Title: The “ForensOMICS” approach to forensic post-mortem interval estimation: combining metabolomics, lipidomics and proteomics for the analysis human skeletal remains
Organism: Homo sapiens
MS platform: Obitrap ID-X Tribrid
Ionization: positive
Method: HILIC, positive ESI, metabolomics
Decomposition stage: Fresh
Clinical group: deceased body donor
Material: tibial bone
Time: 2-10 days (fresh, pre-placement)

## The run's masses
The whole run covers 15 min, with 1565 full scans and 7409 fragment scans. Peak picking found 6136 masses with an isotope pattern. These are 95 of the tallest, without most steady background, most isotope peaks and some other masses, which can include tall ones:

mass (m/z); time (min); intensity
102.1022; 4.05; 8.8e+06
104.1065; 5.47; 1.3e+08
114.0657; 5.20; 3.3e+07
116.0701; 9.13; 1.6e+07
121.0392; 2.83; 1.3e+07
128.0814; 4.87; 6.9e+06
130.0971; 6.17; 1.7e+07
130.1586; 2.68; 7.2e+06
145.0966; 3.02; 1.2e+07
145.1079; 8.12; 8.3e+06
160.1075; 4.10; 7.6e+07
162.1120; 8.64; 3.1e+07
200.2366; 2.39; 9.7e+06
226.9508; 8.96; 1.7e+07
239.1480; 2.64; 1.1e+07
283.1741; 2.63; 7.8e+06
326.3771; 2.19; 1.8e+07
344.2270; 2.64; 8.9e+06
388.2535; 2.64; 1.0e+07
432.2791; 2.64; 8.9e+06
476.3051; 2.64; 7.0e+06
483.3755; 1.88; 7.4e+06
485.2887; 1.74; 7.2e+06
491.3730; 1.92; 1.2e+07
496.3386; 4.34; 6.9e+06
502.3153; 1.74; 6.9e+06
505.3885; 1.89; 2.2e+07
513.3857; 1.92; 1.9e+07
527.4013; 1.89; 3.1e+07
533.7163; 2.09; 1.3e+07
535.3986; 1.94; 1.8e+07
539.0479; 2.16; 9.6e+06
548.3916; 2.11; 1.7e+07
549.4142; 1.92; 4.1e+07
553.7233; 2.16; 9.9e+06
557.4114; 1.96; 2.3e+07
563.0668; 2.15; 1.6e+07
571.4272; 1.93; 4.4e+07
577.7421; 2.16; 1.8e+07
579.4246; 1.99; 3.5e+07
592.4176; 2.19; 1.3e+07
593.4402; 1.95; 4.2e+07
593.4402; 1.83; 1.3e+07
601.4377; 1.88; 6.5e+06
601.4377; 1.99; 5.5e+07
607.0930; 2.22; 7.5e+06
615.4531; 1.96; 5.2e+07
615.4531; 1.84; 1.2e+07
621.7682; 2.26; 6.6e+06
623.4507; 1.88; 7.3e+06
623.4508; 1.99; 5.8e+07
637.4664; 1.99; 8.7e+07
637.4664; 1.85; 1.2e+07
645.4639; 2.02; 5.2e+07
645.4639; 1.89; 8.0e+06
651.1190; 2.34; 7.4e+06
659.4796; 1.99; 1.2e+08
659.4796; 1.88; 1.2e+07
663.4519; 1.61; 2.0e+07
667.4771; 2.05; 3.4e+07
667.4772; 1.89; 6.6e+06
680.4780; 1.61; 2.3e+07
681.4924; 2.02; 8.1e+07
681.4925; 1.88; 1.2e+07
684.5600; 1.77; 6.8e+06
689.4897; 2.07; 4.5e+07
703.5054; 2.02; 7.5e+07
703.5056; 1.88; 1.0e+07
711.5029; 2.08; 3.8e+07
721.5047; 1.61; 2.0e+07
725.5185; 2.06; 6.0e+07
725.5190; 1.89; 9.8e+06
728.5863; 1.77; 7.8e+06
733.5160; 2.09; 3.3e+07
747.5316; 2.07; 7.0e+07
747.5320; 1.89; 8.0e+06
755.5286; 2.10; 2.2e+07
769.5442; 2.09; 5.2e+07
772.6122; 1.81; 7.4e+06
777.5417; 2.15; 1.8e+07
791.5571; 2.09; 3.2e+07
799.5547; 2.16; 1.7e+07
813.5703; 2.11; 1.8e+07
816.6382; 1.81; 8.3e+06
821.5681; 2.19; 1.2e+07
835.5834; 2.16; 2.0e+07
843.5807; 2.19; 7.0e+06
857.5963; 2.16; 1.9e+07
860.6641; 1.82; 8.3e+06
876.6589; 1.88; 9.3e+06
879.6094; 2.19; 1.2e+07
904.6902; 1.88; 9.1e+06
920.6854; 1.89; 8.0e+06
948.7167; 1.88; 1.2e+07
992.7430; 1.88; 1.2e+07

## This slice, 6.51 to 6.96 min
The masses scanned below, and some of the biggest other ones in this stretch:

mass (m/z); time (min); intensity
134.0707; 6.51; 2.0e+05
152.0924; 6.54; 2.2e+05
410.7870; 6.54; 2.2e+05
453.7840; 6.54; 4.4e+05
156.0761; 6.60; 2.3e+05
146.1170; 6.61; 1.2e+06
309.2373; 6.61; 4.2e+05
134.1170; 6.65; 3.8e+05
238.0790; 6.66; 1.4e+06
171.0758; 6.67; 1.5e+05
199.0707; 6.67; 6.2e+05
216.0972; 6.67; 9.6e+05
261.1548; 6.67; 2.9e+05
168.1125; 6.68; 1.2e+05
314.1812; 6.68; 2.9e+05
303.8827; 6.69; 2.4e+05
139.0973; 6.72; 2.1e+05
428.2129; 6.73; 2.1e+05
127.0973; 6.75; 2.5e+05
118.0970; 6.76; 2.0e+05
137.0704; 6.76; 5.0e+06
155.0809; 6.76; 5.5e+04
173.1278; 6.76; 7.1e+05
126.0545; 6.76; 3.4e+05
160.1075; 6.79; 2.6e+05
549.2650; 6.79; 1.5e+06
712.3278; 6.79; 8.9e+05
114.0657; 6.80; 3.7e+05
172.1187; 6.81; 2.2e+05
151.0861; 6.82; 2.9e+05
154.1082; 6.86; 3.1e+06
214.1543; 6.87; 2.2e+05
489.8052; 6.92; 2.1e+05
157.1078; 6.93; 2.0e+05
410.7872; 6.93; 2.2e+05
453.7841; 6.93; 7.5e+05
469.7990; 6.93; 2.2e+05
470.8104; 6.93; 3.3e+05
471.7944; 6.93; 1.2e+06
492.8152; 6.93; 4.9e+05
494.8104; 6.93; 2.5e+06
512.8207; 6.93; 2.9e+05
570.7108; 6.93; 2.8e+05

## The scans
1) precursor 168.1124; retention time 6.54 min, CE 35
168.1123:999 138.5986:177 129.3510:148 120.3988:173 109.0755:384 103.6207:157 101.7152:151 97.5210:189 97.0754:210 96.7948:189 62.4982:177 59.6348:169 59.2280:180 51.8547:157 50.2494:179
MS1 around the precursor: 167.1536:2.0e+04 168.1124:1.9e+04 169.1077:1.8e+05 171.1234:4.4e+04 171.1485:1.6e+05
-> Ion formula C8H14N3O+; adduct and structure open. A better scan would help confirm this. Much of the strong signal is not assigned to this ion.

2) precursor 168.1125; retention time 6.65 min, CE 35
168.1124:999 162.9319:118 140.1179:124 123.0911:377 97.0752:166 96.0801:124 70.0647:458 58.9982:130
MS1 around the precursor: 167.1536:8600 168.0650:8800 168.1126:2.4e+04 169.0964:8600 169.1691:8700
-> Ion formula C8H14N3O+; adduct and structure open.
Peaks:
168.1124: C8H14N3O+ precursor
140.1179: C7H14N3+ (CO lost)
123.0911: C7H11N2+ (CH3NO lost)
97.0752: C5H9N2+ (C3H5NO lost)
96.0801: C6H10N+ (C2H4N2O lost)
70.0647: C4H8N+ (C4H6N2O lost)

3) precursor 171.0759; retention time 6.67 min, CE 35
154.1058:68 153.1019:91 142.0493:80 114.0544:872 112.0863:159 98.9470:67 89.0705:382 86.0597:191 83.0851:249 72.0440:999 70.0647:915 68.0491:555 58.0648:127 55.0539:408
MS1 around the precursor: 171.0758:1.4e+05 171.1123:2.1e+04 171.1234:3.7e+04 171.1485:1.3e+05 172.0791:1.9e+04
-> Ion formula C7H11N2O3+; adduct and structure open.
Peaks:
142.0493: C6H8NO3+ (CH3N lost)
114.0544: C5H8NO2+ (C2H3NO lost)
89.0705: C3H9N2O+ (C4H2O2 lost)
86.0597: C4H8NO+ (C3H3NO2 lost)
83.0851: C6H11+ (CN2O3 lost)
72.0440: C3H6NO+ (C4H5NO2 lost)
70.0647: C4H8N+
68.0491: C4H6N+
58.0648: C3H8N+
55.0539: C4H7+

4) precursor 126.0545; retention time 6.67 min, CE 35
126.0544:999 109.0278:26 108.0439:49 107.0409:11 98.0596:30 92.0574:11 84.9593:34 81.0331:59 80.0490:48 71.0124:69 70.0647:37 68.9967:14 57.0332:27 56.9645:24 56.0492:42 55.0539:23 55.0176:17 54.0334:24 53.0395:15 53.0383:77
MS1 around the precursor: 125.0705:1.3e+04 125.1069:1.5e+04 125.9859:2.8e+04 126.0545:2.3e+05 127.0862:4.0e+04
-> Ion formula C6H8NO2+; adduct and structure open. Possibly formed in the source.
Peaks:
126.0544: C6H8NO2+ precursor
109.0278: C6H5O2+ (NH3 lost)
108.0439: C6H6NO+ (H2O lost)
98.0596: C5H8NO+ (CO lost)
81.0331: C5H5O+ (CH3NO lost)
80.0490: C5H6N+ (CH2O2 lost)
71.0124: C3H3O2+ (C3H5N lost)
70.0647: C4H8N+ (C2O2 lost)
68.9967: C3HO2+ (C3H7N lost)
57.0332: C3H5O+ (C3H3NO lost)
56.0492: C3H6N+ (C3H2O2 lost)
55.0539: C4H7+ (C2HNO2 lost)
55.0176: C3H3O+ (C3H5NO lost)
54.0334: C3H4N+ (C3H4O2 lost)
53.0383: C4H5+ (C2H3NO2 lost)

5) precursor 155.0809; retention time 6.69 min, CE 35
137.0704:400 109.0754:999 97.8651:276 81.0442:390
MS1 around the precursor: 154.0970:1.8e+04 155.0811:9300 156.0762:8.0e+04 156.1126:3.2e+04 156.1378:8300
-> Likely formula C7H10N2O2 ([M+H]+, ion C7H11N2O2+).
Peaks:
137.0704: C7H9N2O+ (H2O lost)
109.0754: C6H9N2+ (CH2O2 lost)
81.0442: C4H5N2+ (C3H6O2 lost)
Ranked candidates for C7H10N2O2 [M+H]+:
3-(1H-imidazol-4-yl)-2-methylpropanoic acid, CC(Cc1c[nH]cn1)C(=O)O, p=0.40
3-(1H-imidazol-2-yl)-2-methylpropanoic acid, CC(Cc1ncc[nH]1)C(=O)O (in silico), p=0.03
other, p=0.57

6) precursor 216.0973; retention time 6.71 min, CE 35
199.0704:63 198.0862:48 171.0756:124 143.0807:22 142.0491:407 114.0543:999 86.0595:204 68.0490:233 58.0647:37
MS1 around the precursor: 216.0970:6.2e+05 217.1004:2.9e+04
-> Likely formula C8H13N3O4 ([M+H]+, ion C8H14N3O4+). Class: Carboxylic acids and derivatives.
Peaks:
199.0704: C8H11N2O4+ (NH3 lost)
198.0862: C8H12N3O3+ (H2O lost)
171.0756: C7H11N2O3+ (CH3NO lost)
142.0491: C6H8NO3+ (C2H6N2O lost)
114.0543: C5H8NO2+
86.0595: C4H8NO+
68.0490: C4H6N+
Ranked candidates for C8H13N3O4 [M+H]+:
NC(=O)CNC(=O)C1CC(O)CN1C=O (in silico), p=0.12
NC(=O)CNC(=O)CN1CC(O)CC1=O, p=0.04
other, p=0.84

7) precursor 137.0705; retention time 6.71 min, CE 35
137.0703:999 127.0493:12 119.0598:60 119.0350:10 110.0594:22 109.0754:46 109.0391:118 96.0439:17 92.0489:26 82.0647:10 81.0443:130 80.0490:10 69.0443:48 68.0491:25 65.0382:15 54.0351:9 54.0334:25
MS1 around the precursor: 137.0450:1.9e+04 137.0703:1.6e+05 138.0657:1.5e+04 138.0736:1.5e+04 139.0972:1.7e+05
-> Ion formula C7H9N2O+; adduct and structure open.
Peaks:
137.0703: C7H9N2O+ precursor
119.0598: C7H7N2+ (H2O lost)
110.0594: C6H8NO+ (HCN lost)
109.0754: C6H9N2+ (CO lost)
109.0391: C5H5N2O+ (C2H4 lost)
96.0439: C5H6NO+ (C2H3N lost)
92.0489: C6H6N+ (CH3NO lost)
82.0647: C5H8N+ (C2HNO lost)
81.0443: C4H5N2+ (C3H4O lost)
80.0490: C5H6N+ (C2H3NO lost)
69.0443: C3H5N2+ (C4H4O lost)
68.0491: C4H6N+ (C3H3NO lost)
65.0382: C5H5+ (C2H4N2O lost)
54.0334: C3H4N+ (C4H5NO lost)

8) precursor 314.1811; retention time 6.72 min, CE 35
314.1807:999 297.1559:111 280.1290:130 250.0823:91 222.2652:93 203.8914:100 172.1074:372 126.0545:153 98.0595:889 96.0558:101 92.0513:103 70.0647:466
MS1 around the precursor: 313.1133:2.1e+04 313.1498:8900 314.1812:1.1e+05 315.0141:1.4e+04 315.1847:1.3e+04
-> Likely formula C13H23N5O4 ([M+H]+, ion C13H24N5O4+). Class: Carboxylic acids and derivatives.
Peaks:
314.1807: C13H24N5O4+ precursor
172.1074: C7H14N3O2+
126.0545: C6H8NO2+
98.0595: C5H8NO+
96.0558: C4H6N3+
70.0647: C4H8N+
Ranked candidates for C13H23N5O4 [M+H]+:
COC(=O)C(CCCN=C(N)N)NC(=O)C1CCCN1C=O (in silico), p=0.15
other, p=0.85

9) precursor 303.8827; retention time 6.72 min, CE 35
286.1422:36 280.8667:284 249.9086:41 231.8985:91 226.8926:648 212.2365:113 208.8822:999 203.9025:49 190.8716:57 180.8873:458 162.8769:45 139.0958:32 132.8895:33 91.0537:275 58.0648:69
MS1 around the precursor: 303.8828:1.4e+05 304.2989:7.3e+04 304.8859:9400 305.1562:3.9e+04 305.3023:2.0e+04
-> Likely inorganic or metal-containing ion.

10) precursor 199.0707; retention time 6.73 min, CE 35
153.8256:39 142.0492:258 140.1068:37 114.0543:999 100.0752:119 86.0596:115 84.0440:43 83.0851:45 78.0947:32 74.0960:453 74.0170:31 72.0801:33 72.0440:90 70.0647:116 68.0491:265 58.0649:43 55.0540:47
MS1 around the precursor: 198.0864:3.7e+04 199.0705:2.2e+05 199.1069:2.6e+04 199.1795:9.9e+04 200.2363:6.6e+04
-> Comes out with scan 6, and together they fit one molecule, C8H13N3O4, as [M+H]+ there and [M+H-NH3]+ here. That would make the ion C8H11N2O4+.
Peaks:
142.0492: C6H8NO3+ (C2H3NO lost)
114.0543: C5H8NO2+ (C3H3NO2 lost)
100.0752: C5H10NO+ (C3HNO3 lost)
86.0596: C4H8NO+
84.0440: C4H6NO+
83.0851: C6H11+
72.0440: C3H6NO+
70.0647: C4H8N+
68.0491: C4H6N+
58.0649: C3H8N+
55.0540: C4H7+

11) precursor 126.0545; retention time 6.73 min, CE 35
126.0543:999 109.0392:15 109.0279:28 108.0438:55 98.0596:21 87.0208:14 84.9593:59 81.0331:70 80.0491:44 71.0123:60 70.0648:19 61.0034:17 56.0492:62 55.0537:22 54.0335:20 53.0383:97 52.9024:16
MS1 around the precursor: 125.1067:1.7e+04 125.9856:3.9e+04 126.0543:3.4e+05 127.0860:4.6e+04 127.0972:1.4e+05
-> Ion formula C6H8NO2+; adduct and structure open. Possibly formed in the source.
Peaks:
126.0543: C6H8NO2+ precursor
109.0279: C6H5O2+ (NH3 lost)
108.0438: C6H6NO+ (H2O lost)
98.0596: C5H8NO+ (CO lost)
81.0331: C5H5O+ (CH3NO lost)
80.0491: C5H6N+ (CH2O2 lost)
71.0123: C3H3O2+ (C3H5N lost)
70.0648: C4H8N+ (C2O2 lost)
56.0492: C3H6N+ (C3H2O2 lost)
55.0537: C4H7+ (C2HNO2 lost)
54.0335: C3H4N+ (C3H4O2 lost)
53.0383: C4H5+ (C2H3NO2 lost)

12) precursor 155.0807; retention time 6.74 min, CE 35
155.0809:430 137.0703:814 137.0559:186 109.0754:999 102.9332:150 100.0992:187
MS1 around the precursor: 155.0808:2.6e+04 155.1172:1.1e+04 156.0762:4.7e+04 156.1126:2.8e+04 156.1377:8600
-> Likely formula C7H10N2O2 ([M+H]+, ion C7H11N2O2+).
Peaks:
155.0809: C7H11N2O2+ precursor
137.0703: C7H9N2O+ (H2O lost)
109.0754: C6H9N2+ (CH2O2 lost)
Ranked candidates for C7H10N2O2 [M+H]+:
3-(1H-imidazol-4-yl)-2-methylpropanoic acid, CC(Cc1c[nH]cn1)C(=O)O, p=0.40
3-[1-(hydroxymethyl)cyclopropyl]-1H-imidazol-2-one, O=c1[nH]ccn1C1(CO)CC1, p=0.04
other, p=0.56

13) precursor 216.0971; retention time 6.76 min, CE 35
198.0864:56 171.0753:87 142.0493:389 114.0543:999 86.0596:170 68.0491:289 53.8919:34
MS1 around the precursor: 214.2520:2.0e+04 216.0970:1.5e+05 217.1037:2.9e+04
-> Likely formula C8H13N3O4 ([M+H]+, ion C8H14N3O4+). Class: Carboxylic acids and derivatives.
Peaks:
198.0864: C8H12N3O3+ (H2O lost)
171.0753: C7H11N2O3+ (CH3NO lost)
142.0493: C6H8NO3+ (C2H6N2O lost)
114.0543: C5H8NO2+
86.0596: C4H8NO+
68.0491: C4H6N+
Ranked candidates for C8H13N3O4 [M+H]+:
NC(=O)CNC(=O)C1CC(O)CN1C=O (in silico), p=0.12
NC(=O)CNC(=O)CN1CC(O)CC1=O, p=0.04
other, p=0.84

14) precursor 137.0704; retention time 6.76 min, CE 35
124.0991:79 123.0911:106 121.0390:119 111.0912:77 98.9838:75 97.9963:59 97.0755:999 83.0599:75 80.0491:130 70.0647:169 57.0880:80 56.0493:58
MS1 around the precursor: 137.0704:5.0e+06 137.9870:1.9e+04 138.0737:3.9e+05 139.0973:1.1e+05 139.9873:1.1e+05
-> Ion formula C7H9N2O+; adduct and structure open.
Peaks:
121.0390: C6H5N2O+ (CH4 lost)
83.0599: C4H7N2+ (C3H2O lost)
80.0491: C5H6N+ (C2H3NO lost)
70.0647: C4H8N+ (C3HNO lost)
56.0493: C3H6N+ (C4H3NO lost)

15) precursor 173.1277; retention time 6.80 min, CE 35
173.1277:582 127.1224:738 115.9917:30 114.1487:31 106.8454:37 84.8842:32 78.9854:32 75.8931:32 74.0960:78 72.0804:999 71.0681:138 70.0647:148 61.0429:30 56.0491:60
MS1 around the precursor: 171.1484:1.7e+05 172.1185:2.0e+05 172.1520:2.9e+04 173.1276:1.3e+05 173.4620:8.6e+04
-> Ion formula C8H17N2O2+; adduct and structure open. Possibly formed in the source.
Peaks:
173.1277: C8H17N2O2+ precursor
127.1224: C7H15N2+ (CH2O2 lost)
74.0960: C4H12N+ (C4H5NO2 lost)
72.0804: C4H10N+
70.0647: C4H8N+
56.0491: C3H6N+

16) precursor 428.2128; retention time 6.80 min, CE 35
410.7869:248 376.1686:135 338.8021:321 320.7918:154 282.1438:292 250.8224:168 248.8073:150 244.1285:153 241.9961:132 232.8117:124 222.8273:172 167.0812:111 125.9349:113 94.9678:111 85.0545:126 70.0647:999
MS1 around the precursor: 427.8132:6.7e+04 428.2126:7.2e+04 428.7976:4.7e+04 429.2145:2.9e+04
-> Formula: undetermined. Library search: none. The spectrum may be mixed.

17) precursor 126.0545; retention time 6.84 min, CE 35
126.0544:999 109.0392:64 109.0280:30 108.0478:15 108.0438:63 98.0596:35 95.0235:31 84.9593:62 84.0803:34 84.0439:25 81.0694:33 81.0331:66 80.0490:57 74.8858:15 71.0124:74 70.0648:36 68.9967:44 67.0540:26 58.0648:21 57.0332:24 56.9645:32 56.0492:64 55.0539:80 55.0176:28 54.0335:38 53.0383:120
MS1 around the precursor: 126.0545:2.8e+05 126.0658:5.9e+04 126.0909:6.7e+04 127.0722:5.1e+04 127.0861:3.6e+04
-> Likely formula C6H7NO2 ([M+H]+, ion C6H8NO2+).
Peaks:
126.0544: C6H8NO2+ precursor
109.0280: C6H5O2+ (NH3 lost)
108.0438: C6H6NO+ (H2O lost)
98.0596: C5H8NO+ (CO lost)
84.0439: C4H6NO+ (C2H2O lost)
81.0331: C5H5O+ (CH3NO lost)
80.0490: C5H6N+ (CH2O2 lost)
71.0124: C3H3O2+ (C3H5N lost)
70.0648: C4H8N+ (C2O2 lost)
68.9967: C3HO2+ (C3H7N lost)
67.0540: C5H7+ (CHNO2 lost)
57.0332: C3H5O+ (C3H3NO lost)
56.0492: C3H6N+ (C3H2O2 lost)
55.0539: C4H7+ (C2HNO2 lost)
55.0176: C3H3O+ (C3H5NO lost)
54.0335: C3H4N+ (C3H4O2 lost)
53.0383: C4H5+ (C2H3NO2 lost)
Ranked candidates for C6H7NO2 [M+H]+:
2-methyl-4H-1,4-oxazepin-5-one, CC1=CNC(=O)C=CO1, p=0.06
Cc1occc(=O)c1N (in silico), p=0.04
Cc1c(N)occc1=O (in silico), p=0.03
other, p=0.87

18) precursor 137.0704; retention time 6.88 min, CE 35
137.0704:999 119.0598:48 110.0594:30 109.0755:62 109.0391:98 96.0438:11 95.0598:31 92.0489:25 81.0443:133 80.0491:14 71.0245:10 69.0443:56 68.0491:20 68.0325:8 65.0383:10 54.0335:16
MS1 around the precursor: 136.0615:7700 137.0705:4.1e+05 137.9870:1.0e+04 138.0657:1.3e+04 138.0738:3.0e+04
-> Ion formula C7H9N2O+; adduct and structure open.
Peaks:
137.0704: C7H9N2O+ precursor
119.0598: C7H7N2+ (H2O lost)
110.0594: C6H8NO+ (HCN lost)
109.0755: C6H9N2+ (CO lost)
109.0391: C5H5N2O+ (C2H4 lost)
96.0438: C5H6NO+ (C2H3N lost)
95.0598: C5H7N2+ (C2H2O lost)
92.0489: C6H6N+ (CH3NO lost)
81.0443: C4H5N2+ (C3H4O lost)
80.0491: C5H6N+ (C2H3NO lost)
71.0245: C2H3N2O+ (C5H6 lost)
69.0443: C3H5N2+ (C4H4O lost)
68.0491: C4H6N+ (C3H3NO lost)
65.0383: C5H5+ (C2H4N2O lost)
54.0335: C3H4N+ (C4H5NO lost)

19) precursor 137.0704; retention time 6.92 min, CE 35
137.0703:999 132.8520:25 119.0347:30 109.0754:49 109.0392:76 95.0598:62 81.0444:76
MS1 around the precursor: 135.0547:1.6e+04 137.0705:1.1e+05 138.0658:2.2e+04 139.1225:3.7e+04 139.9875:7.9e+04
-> Ion formula C7H9N2O+; adduct and structure open.
Peaks:
137.0703: C7H9N2O+ precursor
109.0754: C6H9N2+ (CO lost)
109.0392: C5H5N2O+ (C2H4 lost)
95.0598: C5H7N2+ (C2H2O lost)
81.0444: C4H5N2+ (C3H4O lost)

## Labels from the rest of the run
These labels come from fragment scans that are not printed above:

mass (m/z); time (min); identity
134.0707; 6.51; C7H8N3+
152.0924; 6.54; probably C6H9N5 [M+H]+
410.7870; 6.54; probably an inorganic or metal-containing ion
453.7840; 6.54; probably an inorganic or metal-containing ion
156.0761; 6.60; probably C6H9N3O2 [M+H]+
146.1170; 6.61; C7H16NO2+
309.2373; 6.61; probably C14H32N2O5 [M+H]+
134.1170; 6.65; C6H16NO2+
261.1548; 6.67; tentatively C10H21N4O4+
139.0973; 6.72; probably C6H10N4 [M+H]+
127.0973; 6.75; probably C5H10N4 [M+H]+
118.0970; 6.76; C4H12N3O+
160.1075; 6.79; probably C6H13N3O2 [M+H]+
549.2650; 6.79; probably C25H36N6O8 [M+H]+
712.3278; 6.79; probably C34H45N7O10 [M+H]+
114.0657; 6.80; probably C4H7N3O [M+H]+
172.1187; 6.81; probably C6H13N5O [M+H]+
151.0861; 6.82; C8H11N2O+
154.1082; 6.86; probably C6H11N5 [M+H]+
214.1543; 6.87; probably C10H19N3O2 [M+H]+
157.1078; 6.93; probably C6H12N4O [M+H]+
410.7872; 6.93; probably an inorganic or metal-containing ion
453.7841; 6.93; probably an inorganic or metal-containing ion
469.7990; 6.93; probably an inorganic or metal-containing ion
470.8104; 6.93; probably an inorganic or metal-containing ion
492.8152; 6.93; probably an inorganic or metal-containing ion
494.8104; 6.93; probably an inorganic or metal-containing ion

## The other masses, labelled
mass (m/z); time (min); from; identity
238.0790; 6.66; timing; probably [M+Na]+ of the molecule that gives 216.0972 (C8H13N3O4)
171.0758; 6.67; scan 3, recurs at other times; C7H11N2O3+ (perhaps background, or a peak's tail)
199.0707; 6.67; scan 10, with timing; probably [M+H-NH3]+ of the molecule that gives 216.0972 (C8H13N3O4)
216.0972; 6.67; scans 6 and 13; probably C8H13N3O4 [M+H]+
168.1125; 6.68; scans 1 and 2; probably C8H14N3O+ (the spectrum may be mixed)
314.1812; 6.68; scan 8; probably C13H23N5O4 [M+H]+
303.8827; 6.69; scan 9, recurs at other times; probably an inorganic or metal-containing ion (perhaps background, or a peak's tail)
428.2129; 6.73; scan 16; no label
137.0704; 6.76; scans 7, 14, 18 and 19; C7H9N2O+
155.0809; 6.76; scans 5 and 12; probably C7H10N2O2 [M+H]+
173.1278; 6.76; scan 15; C8H17N2O2+
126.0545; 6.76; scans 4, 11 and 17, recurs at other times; probably C6H7NO2 [M+H]+ (perhaps background, or a peak's tail)
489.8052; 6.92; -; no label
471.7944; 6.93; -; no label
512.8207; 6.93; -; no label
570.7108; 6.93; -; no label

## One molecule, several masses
- At 6.67 min, 3 masses probably come from one molecule, C8H13N3O4: 216.0972 [M+H]+, 238.0790 [M+Na]+ and 199.0707 [M+H-NH3]+.